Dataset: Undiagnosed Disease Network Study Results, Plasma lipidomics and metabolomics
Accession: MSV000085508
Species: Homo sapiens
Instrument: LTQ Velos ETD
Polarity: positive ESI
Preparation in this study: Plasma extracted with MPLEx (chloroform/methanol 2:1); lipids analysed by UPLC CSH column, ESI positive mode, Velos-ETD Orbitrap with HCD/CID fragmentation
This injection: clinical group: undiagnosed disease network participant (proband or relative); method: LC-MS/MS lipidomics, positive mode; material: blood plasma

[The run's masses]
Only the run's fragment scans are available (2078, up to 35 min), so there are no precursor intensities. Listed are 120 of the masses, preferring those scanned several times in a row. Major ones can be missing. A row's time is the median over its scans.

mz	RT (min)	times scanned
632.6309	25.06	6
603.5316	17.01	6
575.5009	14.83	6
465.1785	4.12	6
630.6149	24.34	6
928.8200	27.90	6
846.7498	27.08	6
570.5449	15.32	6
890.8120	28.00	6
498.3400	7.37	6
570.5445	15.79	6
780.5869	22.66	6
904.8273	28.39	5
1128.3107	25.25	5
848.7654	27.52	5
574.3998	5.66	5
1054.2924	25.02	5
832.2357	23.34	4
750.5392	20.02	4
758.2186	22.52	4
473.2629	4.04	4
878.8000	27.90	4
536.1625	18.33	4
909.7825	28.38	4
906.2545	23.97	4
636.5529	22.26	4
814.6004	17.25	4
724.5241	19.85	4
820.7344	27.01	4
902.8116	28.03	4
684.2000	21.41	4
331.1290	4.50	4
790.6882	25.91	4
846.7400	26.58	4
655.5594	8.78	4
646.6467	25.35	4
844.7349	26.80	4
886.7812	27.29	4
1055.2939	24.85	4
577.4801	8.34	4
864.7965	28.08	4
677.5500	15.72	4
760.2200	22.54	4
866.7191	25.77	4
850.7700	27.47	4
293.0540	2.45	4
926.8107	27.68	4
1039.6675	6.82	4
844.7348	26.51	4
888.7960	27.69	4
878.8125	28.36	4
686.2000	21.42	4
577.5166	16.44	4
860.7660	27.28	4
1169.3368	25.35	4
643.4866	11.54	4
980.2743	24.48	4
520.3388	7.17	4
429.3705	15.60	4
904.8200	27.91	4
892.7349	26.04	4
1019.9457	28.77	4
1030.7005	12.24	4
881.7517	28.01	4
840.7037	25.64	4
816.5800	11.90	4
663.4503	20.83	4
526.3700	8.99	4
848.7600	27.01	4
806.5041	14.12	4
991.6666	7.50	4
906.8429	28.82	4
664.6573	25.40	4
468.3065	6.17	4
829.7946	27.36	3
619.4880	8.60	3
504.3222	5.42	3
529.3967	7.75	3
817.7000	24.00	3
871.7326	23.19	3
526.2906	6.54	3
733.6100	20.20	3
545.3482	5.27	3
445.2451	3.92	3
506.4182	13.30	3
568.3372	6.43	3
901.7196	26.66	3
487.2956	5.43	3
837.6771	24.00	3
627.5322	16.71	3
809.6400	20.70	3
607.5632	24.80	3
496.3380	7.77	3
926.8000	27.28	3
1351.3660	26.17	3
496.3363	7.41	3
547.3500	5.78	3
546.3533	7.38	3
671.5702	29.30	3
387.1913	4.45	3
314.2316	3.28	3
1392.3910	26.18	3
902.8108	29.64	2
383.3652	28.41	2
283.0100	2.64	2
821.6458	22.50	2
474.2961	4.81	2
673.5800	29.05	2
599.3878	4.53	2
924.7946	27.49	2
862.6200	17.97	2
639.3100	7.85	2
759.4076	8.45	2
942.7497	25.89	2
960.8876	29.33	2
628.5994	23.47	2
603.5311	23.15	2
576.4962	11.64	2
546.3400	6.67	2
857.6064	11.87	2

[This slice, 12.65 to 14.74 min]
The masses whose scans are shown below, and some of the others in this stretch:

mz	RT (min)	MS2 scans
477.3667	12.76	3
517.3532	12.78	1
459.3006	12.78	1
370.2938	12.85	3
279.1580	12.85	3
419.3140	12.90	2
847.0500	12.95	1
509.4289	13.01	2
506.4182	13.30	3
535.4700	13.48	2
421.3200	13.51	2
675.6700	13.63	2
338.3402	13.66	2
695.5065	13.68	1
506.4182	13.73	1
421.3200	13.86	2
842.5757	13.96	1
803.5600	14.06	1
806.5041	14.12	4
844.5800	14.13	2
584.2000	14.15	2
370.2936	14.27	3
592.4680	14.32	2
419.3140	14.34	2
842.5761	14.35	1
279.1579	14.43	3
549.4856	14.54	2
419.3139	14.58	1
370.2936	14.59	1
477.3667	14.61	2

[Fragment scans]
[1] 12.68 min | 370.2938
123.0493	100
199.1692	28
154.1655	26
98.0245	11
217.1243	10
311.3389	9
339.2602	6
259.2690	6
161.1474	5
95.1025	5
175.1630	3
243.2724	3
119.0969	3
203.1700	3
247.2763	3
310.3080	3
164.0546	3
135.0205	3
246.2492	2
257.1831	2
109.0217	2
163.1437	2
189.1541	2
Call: Tentative composition C21H40NO4+. A better scan would help confirm this.

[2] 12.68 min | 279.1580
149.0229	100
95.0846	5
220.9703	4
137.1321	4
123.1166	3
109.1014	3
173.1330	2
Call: Tentatively Dibutyl phthalate, CCCCOC(=O)c1ccccc1C(=O)OCCCC or a related isomer (C16H22O4, [M+H]+).
Peak assignments: 95.0846 C7H11+ | 149.0229 C8H5O3+

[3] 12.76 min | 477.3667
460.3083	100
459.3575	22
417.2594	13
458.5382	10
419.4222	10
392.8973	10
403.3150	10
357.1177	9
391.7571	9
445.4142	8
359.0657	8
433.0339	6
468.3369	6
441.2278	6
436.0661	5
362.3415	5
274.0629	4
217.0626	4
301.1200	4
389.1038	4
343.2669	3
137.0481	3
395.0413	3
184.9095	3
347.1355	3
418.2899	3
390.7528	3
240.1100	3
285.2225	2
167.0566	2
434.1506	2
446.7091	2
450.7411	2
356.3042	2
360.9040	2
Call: Tentative composition C28H49N2O4+. A better scan would help confirm this. Much of the strong signal is not assigned to this ion.

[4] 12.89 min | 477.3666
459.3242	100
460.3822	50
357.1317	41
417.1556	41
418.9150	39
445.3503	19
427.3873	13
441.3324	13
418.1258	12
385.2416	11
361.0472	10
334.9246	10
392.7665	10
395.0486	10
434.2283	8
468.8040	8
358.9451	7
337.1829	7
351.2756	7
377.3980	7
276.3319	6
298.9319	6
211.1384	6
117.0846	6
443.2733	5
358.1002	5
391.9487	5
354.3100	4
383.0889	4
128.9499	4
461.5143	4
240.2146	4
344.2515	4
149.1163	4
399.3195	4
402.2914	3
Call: Tentative composition C28H49N2O4+. A better scan would help confirm this. Much of the strong signal is not assigned to this ion.

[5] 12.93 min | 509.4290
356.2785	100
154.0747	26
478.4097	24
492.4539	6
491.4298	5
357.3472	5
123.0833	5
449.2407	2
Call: Formula candidates: C30H57N2O4+, score 0.29. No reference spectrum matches.

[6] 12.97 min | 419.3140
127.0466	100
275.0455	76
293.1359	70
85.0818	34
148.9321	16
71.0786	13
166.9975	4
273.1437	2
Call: Tentative composition C26H43O4+. A better scan would help confirm this. Much of the strong signal is not assigned to this ion.

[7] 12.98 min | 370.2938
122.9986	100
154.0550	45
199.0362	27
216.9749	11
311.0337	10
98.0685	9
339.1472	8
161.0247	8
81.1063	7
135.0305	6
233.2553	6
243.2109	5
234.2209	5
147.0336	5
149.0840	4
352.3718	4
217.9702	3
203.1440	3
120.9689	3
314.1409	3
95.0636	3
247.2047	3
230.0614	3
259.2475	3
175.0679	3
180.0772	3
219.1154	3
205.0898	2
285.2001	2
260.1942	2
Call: Tentative composition C21H40NO4+. A better scan would help confirm this. Much of the strong signal is not assigned to this ion.

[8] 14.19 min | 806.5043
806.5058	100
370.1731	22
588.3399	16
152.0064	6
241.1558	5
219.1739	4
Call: Tentatively CC(C)Cc1cc(Cn2c(=O)n(Cc3cc(CC(C)C)c(O)c(C(C)(C)C)c3)c(=O)n(Cc3cc(CC(C)C)c(O)c(C(C)(C)C)c3)c2=O)cc(C(C)(C)C)c1O or a related isomer (C48H69N3O6, [M+Na]+). Likely class: Benzene and substituted derivatives.
Peak assignments: 152.0064 C3H3N3NaO3+ | 219.1739 C15H23O+ | 241.1558 C15H22NaO+ | 370.1731 C18H25N3NaO4+ | 806.5058 precursor

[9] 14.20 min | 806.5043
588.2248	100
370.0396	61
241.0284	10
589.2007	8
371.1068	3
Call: Tentative composition C48H69N3NaO6+. A better scan would help confirm this.

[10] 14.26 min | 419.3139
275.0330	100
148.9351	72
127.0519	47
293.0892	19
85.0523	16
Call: Tentative composition C26H43O4+. A better scan would help confirm this. Much of the strong signal is not assigned to this ion.

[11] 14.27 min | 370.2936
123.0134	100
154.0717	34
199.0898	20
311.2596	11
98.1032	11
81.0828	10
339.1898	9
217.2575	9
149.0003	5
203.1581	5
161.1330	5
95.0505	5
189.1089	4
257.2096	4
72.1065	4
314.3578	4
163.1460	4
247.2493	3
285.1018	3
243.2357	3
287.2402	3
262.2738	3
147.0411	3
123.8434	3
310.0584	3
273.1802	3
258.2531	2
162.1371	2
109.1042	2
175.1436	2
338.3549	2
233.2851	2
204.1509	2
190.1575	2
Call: Tentative composition C21H40NO4+. A better scan would help confirm this. Much of the strong signal is not assigned to this ion.

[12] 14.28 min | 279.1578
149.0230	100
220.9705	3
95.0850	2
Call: Tentatively Dibutyl phthalate, CCCCOC(=O)c1ccccc1C(=O)OCCCC or a related isomer (C16H22O4, [M+H]+).
Peak assignments: 149.0230 C8H5O3+

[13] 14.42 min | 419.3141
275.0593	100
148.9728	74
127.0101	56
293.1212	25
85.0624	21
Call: Tentative composition C26H43O4+. A better scan would help confirm this. Much of the strong signal is not assigned to this ion.

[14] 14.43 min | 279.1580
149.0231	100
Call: Ion C16H23O4+, likely [M+H]+ of C16H22O4; structure open.
Peak assignments: 149.0231 C8H5O3+

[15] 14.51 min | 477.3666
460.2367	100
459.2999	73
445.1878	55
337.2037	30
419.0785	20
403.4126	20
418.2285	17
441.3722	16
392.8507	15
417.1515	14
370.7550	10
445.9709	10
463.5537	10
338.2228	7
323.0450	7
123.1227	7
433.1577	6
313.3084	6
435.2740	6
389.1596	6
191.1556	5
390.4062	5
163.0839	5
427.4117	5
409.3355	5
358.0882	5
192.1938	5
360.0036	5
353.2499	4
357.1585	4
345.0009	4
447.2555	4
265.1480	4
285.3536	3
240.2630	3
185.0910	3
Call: Tentative composition C28H49N2O4+. A better scan would help confirm this. Much of the strong signal is not assigned to this ion.

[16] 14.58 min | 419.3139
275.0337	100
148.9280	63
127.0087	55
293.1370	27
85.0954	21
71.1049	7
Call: The ion is C26H43O4+. A better scan would help confirm this. Much of the strong signal is not assigned to this ion.

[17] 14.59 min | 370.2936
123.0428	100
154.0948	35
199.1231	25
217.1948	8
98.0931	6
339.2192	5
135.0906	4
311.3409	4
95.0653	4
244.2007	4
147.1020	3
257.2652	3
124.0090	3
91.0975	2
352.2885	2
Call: Tentative composition C21H40NO4+.
Peak assignments: 123.0428 C7H7O2+

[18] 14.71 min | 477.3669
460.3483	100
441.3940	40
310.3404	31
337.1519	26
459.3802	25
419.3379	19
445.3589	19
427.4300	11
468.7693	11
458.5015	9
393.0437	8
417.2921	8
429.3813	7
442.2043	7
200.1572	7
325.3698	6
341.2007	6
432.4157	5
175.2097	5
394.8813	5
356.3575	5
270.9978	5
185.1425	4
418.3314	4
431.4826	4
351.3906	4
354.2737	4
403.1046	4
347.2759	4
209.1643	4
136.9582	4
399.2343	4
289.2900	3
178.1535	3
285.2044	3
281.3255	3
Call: Tentative composition C28H49N2O4+. A better scan would help confirm this. Much of the strong signal is not assigned to this ion.

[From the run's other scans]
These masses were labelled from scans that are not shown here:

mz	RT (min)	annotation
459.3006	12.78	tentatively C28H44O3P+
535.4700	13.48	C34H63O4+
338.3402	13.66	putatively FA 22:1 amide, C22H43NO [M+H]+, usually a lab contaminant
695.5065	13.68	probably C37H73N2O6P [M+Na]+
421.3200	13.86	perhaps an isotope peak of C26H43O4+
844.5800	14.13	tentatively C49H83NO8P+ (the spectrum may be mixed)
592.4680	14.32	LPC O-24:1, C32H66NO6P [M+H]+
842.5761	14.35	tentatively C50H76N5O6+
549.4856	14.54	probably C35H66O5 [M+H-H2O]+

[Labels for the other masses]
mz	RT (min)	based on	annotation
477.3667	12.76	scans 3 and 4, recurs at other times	tentatively C28H49N2O4+ (the spectrum may be mixed) (perhaps background, or a peak's tail)
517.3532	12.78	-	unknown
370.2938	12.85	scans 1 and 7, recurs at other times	tentatively C21H40NO4+ (perhaps background, or a peak's tail)
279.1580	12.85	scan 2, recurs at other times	tentatively Dibutyl phthalate or an isomer, C16H22O4 [M+H]+, usually a lab contaminant (perhaps background, or a peak's tail)
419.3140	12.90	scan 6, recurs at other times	tentatively C26H43O4+ (the spectrum may be mixed) (perhaps background, or a peak's tail)
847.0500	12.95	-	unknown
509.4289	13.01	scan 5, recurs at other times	unknown (perhaps background, or a peak's tail)
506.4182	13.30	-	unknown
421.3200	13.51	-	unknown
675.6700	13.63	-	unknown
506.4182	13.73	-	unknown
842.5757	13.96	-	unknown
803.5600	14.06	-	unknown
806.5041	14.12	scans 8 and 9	tentatively CC(C)Cc1cc(Cn2c(=O)n(Cc3cc(CC(C)C)c(O)c(C(C)(C)C)c3)c(=O)n(Cc3cc(CC(C)C)c(O)c(C(C)(C)C)c3)c2=O)cc(C(C)(C)C)c1O or an isomer, C48H69N3O6 [M+Na]+, usually a lab contaminant
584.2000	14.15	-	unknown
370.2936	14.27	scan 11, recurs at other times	tentatively C21H40NO4+ (the spectrum may be mixed) (perhaps background, or a peak's tail)
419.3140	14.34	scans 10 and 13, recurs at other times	tentatively C26H43O4+ (the spectrum may be mixed) (perhaps background, or a peak's tail)
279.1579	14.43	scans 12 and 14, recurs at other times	tentatively Dibutyl phthalate or an isomer, C16H22O4 [M+H]+, usually a lab contaminant (perhaps background, or a peak's tail)
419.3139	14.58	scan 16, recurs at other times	probably C26H43O4+ (the spectrum may be mixed) (perhaps background, or a peak's tail)
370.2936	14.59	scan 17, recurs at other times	tentatively C21H40NO4+ (perhaps background, or a peak's tail)
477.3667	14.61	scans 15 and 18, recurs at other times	tentatively C28H49N2O4+ (the spectrum may be mixed) (perhaps background, or a peak's tail)